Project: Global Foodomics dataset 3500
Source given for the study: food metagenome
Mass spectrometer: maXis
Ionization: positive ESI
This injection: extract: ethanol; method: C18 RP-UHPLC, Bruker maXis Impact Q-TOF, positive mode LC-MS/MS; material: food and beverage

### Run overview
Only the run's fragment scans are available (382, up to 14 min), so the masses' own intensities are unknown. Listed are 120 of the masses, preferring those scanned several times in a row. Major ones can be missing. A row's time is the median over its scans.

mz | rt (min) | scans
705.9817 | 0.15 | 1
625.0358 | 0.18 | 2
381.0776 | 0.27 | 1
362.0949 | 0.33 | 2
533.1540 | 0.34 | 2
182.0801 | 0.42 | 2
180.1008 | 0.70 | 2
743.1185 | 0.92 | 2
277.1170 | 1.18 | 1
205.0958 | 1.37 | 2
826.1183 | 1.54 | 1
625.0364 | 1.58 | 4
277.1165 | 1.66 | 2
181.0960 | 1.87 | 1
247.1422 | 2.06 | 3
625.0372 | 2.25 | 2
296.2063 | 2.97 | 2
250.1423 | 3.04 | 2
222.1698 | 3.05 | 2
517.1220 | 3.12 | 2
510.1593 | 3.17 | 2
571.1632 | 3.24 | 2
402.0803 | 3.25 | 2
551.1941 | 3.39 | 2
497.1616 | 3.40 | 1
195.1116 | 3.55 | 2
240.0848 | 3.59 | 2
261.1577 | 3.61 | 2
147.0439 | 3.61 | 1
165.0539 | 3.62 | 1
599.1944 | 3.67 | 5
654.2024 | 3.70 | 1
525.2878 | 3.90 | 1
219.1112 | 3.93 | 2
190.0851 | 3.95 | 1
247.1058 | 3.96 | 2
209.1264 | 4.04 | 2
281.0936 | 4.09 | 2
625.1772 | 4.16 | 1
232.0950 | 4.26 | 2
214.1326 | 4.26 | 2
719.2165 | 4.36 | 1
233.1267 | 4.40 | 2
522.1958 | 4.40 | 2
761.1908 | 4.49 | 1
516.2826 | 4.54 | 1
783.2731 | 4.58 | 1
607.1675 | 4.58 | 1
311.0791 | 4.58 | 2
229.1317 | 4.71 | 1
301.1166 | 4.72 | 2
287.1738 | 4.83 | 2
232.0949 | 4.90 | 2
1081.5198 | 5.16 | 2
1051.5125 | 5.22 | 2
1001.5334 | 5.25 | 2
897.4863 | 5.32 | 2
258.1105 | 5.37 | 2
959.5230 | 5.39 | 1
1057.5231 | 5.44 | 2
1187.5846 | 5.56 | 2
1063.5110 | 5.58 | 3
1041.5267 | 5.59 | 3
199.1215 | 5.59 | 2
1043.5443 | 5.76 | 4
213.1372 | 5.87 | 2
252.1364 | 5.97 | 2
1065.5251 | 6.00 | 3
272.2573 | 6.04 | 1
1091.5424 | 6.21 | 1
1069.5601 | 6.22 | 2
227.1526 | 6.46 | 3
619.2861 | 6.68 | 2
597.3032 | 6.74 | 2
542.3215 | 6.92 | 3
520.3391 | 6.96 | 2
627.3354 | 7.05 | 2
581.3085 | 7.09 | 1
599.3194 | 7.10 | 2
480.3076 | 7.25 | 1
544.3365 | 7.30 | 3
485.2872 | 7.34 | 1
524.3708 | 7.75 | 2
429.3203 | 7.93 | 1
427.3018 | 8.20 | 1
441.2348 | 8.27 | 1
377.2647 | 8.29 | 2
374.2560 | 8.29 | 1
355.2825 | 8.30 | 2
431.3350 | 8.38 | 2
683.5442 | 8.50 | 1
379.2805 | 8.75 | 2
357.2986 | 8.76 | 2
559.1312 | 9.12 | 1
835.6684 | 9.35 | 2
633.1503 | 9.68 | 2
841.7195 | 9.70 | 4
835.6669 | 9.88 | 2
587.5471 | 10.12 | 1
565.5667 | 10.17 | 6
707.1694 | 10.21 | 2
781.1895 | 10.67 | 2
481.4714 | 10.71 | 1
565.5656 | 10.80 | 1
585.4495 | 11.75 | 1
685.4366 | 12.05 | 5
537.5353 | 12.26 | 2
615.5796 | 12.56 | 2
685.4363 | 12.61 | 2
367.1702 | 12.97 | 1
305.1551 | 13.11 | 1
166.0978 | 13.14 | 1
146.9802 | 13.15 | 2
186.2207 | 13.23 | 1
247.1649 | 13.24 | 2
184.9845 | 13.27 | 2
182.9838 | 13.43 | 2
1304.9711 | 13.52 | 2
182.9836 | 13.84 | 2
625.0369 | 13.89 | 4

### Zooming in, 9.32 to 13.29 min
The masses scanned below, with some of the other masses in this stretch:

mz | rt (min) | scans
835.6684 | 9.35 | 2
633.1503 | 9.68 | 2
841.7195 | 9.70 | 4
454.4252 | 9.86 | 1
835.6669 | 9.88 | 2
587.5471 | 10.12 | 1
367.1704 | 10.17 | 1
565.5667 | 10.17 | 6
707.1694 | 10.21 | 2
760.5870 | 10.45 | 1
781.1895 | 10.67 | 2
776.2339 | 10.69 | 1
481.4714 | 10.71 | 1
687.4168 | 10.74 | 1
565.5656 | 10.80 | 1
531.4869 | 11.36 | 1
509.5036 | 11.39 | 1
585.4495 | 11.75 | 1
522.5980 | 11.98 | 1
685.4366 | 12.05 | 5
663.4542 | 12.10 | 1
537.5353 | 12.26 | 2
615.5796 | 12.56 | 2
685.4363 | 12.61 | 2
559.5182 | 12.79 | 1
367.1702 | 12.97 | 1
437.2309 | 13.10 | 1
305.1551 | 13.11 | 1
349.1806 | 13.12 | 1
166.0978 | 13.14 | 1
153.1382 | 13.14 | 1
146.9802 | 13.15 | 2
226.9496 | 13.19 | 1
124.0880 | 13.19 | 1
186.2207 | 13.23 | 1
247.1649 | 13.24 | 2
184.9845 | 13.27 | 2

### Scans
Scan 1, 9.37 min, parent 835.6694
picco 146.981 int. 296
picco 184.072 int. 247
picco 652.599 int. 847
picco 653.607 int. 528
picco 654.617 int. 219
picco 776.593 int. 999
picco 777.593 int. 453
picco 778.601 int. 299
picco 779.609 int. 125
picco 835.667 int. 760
[M+Na]+ of SM 42:2;O2, C47H93N2O6P.
Peak formulas, by exact mass:
- 835.667: precursor
- 779.609: C43H85N2NaO6P+ (C4H8 lost)
- 778.601: C44H86NNaO6P+ (C3H7N lost)
- 777.593: C43H83N2NaO6P+ (C4H10 lost)
- 776.593: C44H84NNaO6P+ (C3H9N lost)

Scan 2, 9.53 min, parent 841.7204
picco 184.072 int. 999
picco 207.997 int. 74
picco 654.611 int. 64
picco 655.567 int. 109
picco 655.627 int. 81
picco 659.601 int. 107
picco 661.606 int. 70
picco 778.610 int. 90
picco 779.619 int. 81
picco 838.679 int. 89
A weak lead: SM 44:2;O2, C49H97N2O6P, [M+H]+. This scan alone may not settle the call.
Peak formulas, by exact mass:
- 184.072: C5H15NO4P+

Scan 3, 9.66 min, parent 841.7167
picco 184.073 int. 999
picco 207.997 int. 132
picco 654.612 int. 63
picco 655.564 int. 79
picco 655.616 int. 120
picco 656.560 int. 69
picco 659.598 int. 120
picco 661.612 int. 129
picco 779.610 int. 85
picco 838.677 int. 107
sphingomyelin; SM 44:2;O2; C49H97N2O6P; [M+H]+.
Peak formulas, by exact mass:
- 655.616: C41H84O3P+
- 184.073: C5H15NO4P+

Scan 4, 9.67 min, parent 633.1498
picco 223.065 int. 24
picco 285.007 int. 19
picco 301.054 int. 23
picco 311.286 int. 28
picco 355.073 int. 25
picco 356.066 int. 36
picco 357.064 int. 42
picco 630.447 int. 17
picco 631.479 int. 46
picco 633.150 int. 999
Reads as siloxane background ion. This scan alone may not settle the call.

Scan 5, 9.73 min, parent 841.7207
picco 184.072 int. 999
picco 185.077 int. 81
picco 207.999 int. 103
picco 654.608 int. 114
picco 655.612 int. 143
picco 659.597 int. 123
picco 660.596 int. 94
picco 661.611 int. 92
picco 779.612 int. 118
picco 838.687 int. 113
A weak lead: SM 44:2;O2, C49H97N2O6P, [M+H]+. This scan alone may not settle the call.
Peak formulas, by exact mass:
- 655.612: C41H84O3P+
- 207.999: C5H7NO6P+
- 184.072: C5H15NO4P+

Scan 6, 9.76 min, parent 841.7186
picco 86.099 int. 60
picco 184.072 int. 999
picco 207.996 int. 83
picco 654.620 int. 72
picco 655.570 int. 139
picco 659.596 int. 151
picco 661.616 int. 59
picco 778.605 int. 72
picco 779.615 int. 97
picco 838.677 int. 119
Likely the lipid SM 44:2;O2 (C49H97N2O6P, [M+H]+).
Peak formulas, by exact mass:
- 184.072: C5H15NO4P+

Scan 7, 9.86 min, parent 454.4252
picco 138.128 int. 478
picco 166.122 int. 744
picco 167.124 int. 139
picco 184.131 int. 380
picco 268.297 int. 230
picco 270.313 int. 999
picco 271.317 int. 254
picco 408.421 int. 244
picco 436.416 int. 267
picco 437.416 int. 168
Tentatively 10-(octadecylamino)-10-oxodecanoic acid, CCCCCCCCCCCCCCCCCCNC(=O)CCCCCCCCC(=O)O or a related isomer (C28H55NO3, [M+H]+). Class: Fatty Acyls.
Peak formulas, by exact mass:
- 436.416: C28H54NO2+ (H2O lost)
- 408.421: C27H54NO+ (CH2O2 lost)
- 270.313: C18H40N+
- 268.297: C18H38N+
- 166.122: C10H16NO+
- 138.128: C9H16N+

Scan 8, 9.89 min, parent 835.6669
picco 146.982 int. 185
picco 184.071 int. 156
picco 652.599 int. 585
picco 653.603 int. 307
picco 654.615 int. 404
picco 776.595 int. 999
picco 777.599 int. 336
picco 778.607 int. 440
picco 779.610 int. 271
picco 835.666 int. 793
[M+Na]+ of SM 42:2;O2, C47H93N2O6P.
Peak formulas, by exact mass:
- 835.666: precursor
- 779.610: C43H85N2NaO6P+ (C4H8 lost)
- 778.607: C44H86NNaO6P+ (C3H7N lost)
- 776.595: C44H84NNaO6P+ (C3H9N lost)

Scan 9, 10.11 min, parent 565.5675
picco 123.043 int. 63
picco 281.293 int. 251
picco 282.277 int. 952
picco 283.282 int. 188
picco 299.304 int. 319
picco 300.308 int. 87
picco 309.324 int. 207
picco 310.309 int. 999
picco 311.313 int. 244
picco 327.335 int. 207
Tentatively N-[2-(hexadecanoylamino)ethyl]octadecanamide, CCCCCCCCCCCCCCCCCC(=O)NCCNC(=O)CCCCCCCCCCCCCCC or a related isomer (C36H72N2O2, [M+H]+). Class: Fatty Acyls.
Peak formulas, by exact mass:
- 327.335: C20H43N2O+
- 310.309: C20H40NO+
- 309.324: C20H41N2+
- 299.304: C18H39N2O+
- 282.277: C18H36NO+
- 281.293: C18H37N2+
- 123.043: C7H7O2+
Candidates for C36H72N2O2 [M+H]+, with the chance of each:
- N-[2-(hexadecanoylamino)ethyl]octadecanamide, CCCCCCCCCCCCCCCCCC(=O)NCCNC(=O)CCCCCCCCCCCCCCC: 0.43
- other: 0.57

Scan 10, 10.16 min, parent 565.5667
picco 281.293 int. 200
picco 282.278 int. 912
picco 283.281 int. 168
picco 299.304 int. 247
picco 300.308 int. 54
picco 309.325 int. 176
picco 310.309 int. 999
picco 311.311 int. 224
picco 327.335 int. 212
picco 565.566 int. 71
Tentatively N-[2-(hexadecanoylamino)ethyl]octadecanamide, CCCCCCCCCCCCCCCCCC(=O)NCCNC(=O)CCCCCCCCCCCCCCC or a related isomer (C36H72N2O2, [M+H]+). Class: Fatty Acyls.
Peak formulas, by exact mass:
- 565.566: precursor
- 327.335: C20H43N2O+
- 310.309: C20H40NO+
- 309.325: C20H41N2+
- 299.304: C18H39N2O+
- 282.278: C18H36NO+
- 281.293: C18H37N2+
Candidates for C36H72N2O2 [M+H]+, with the chance of each:
- N-[2-(hexadecanoylamino)ethyl]octadecanamide, CCCCCCCCCCCCCCCCCC(=O)NCCNC(=O)CCCCCCCCCCCCCCC: 0.43
- other: 0.57

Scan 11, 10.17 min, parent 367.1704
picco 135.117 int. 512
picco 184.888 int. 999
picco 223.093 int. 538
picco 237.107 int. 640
Best ion formula, uncertain: C20H25F2O4+.
Peak formulas, by exact mass:
- 223.093: C13H13F2O+

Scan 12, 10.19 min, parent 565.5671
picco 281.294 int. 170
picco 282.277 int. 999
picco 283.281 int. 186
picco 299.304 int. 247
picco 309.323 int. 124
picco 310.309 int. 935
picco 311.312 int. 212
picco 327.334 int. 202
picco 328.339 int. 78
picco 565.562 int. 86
Tentatively N-[2-(hexadecanoylamino)ethyl]octadecanamide, CCCCCCCCCCCCCCCCCC(=O)NCCNC(=O)CCCCCCCCCCCCCCC or a related isomer (C36H72N2O2, [M+H]+).
Peak formulas, by exact mass:
- 565.562: precursor
- 327.334: C20H43N2O+
- 310.309: C20H40NO+
- 309.323: C20H41N2+
- 299.304: C18H39N2O+
- 282.277: C18H36NO+
- 281.294: C18H37N2+
Candidates for C36H72N2O2 [M+H]+, with the chance of each:
- N-[2-(hexadecanoylamino)ethyl]octadecanamide, CCCCCCCCCCCCCCCCCC(=O)NCCNC(=O)CCCCCCCCCCCCCCC: 0.43
- other: 0.57

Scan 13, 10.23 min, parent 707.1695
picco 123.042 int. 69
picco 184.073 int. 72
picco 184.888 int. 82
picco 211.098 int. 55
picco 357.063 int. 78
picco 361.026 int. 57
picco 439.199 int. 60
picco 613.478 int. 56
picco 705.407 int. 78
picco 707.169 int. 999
Reads as siloxane background ion. This scan alone may not settle the call.

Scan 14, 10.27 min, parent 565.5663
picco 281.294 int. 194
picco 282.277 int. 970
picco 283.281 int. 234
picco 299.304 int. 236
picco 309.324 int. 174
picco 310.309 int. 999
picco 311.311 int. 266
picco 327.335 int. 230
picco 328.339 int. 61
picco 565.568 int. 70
Tentatively N-[2-(hexadecanoylamino)ethyl]octadecanamide, CCCCCCCCCCCCCCCCCC(=O)NCCNC(=O)CCCCCCCCCCCCCCC or a related isomer (C36H72N2O2, [M+H]+). Class: Fatty Acyls.
Peak formulas, by exact mass:
- 565.568: precursor
- 327.335: C20H43N2O+
- 310.309: C20H40NO+
- 309.324: C20H41N2+
- 299.304: C18H39N2O+
- 282.277: C18H36NO+
- 281.294: C18H37N2+
Candidates for C36H72N2O2 [M+H]+, with the chance of each:
- N-[2-(hexadecanoylamino)ethyl]octadecanamide, CCCCCCCCCCCCCCCCCC(=O)NCCNC(=O)CCCCCCCCCCCCCCC: 0.43
- other: 0.57

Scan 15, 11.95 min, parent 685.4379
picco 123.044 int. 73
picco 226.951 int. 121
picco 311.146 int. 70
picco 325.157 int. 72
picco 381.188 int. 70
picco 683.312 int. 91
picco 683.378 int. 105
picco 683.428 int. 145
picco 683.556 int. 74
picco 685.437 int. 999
Best ion formula, uncertain: C42H63NaO4P+. This ion alone may not settle the call.

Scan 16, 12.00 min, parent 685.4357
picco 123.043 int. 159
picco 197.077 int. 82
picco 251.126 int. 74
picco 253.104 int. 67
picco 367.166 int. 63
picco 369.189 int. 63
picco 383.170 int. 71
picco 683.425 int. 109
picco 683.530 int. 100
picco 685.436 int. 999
Best ion formula, uncertain: C42H63NaO4P+. This ion alone may not settle the call.

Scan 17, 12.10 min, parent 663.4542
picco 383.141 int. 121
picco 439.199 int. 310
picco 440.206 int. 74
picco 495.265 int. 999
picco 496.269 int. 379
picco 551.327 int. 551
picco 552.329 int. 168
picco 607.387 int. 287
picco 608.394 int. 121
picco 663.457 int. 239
Tris(2,4-di-tert-butylphenyl)phosphate, C42H63O4P, [M+H]+, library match (level 2). SMILES CC(C)(C)c1ccc(OP(=O)(Oc2ccc(C(C)(C)C)cc2C(C)(C)C)Oc2ccc(C(C)(C)C)cc2C(C)(C)C)c(C(C)(C)C)c1 A positional isomer or stereoisomer could give the same spectrum.
Peak formulas, by exact mass:
- 663.457: precursor
- 607.387: C38H56O4P+ (C4H8 lost)
- 551.327: C34H48O4P+
- 495.265: C30H40O4P+
- 439.199: C26H32O4P+
- 383.141: C22H24O4P+

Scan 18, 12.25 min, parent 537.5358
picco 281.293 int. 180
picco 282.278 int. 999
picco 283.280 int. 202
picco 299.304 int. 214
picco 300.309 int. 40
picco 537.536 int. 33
Tentatively N-[2-(hexadecanoylamino)ethyl]hexadecanamide, CCCCCCCCCCCCCCCC(=O)NCCNC(=O)CCCCCCCCCCCCCCC or a related isomer (C34H68N2O2, [M+H]+). Class: Fatty Acyls.
Peak formulas, by exact mass:
- 537.536: precursor
- 299.304: C18H39N2O+
- 282.278: C18H36NO+
- 281.293: C18H37N2+

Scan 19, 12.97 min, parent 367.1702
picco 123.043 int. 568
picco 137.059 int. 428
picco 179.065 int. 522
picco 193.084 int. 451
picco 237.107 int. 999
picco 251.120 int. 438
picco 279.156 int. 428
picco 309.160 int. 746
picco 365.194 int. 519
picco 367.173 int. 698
Best ion formula, uncertain: C17H28NaO7+.

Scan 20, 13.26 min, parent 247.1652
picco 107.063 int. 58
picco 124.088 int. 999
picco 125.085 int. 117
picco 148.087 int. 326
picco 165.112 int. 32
Best ion formula, uncertain: C12H19N6+.
Peak formulas, by exact mass:
- 148.087: C8H10N3+ (C4H9N3 lost)
- 124.088: C6H10N3+

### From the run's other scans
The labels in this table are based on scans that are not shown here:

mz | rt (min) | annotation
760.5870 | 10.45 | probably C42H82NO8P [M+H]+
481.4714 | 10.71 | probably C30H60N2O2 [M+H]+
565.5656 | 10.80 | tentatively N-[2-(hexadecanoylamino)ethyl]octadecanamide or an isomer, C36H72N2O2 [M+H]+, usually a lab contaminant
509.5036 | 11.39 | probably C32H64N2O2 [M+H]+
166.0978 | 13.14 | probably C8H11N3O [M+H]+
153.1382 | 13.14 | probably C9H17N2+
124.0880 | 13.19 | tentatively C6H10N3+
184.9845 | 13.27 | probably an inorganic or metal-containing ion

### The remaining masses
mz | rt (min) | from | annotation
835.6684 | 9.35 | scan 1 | SM 42:2;O2, C47H93N2O6P [M+Na]+
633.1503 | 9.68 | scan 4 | probably a siloxane background ion
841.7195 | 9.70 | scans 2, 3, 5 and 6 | SM 44:2;O2, C49H97N2O6P [M+H]+
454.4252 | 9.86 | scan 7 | tentatively 10-(octadecylamino)-10-oxodecanoic acid or an isomer, C28H55NO3 [M+H]+, usually a lab contaminant
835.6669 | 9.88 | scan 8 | SM 42:2;O2, C47H93N2O6P [M+Na]+
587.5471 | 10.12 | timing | probably [M+Na]+ of the molecule that gives 565.5667 (tentatively N-[2-(hexadecanoylamino)ethyl]octadecanamide or an isomer), usually a lab contaminant
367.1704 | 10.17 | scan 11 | tentatively C20H25F2O4+
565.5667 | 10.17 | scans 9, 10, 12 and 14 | tentatively N-[2-(hexadecanoylamino)ethyl]octadecanamide or an isomer, C36H72N2O2 [M+H]+, usually a lab contaminant
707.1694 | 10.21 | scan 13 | probably a siloxane background ion
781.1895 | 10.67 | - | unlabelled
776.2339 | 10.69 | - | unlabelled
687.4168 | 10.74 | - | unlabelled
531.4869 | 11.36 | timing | probably [M+Na]+ of the molecule that gives 509.5036 (C32H64N2O2)
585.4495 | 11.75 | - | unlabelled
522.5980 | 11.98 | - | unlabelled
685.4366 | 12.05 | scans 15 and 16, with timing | probably [M+Na]+ of the molecule that gives 663.4542 (putatively Tris(2,4-di-tert-butylphenyl)phosphate), usually a lab contaminant
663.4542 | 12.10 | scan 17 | putatively Tris(2,4-di-tert-butylphenyl)phosphate, C42H63O4P [M+H]+, usually a lab contaminant
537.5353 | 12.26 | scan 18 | tentatively N-[2-(hexadecanoylamino)ethyl]hexadecanamide or an isomer, C34H68N2O2 [M+H]+, usually a lab contaminant
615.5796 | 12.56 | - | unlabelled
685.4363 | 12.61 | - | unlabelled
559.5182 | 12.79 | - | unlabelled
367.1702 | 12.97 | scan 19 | tentatively C17H28NaO7+
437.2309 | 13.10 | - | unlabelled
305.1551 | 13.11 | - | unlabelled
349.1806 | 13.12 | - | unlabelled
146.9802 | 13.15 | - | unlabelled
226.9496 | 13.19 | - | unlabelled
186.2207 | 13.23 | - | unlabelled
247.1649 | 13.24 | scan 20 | tentatively C12H19N6+

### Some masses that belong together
- At 10.17 min, 2 masses probably come from one molecule, tentatively N-[2-(hexadecanoylamino)ethyl]octadecanamide or an isomer (C36H72N2O2), usually a lab contaminant: 565.5667 [M+H]+ and 587.5471 [M+Na]+.
- At 11.39 min, 2 masses probably come from one molecule, C32H64N2O2: 509.5036 [M+H]+ and 531.4869 [M+Na]+.
- At 12.10 min, 2 masses probably come from one molecule, putatively Tris(2,4-di-tert-butylphenyl)phosphate (C42H63O4P), usually a lab contaminant: 663.4542 [M+H]+ and 685.4366 [M+Na]+.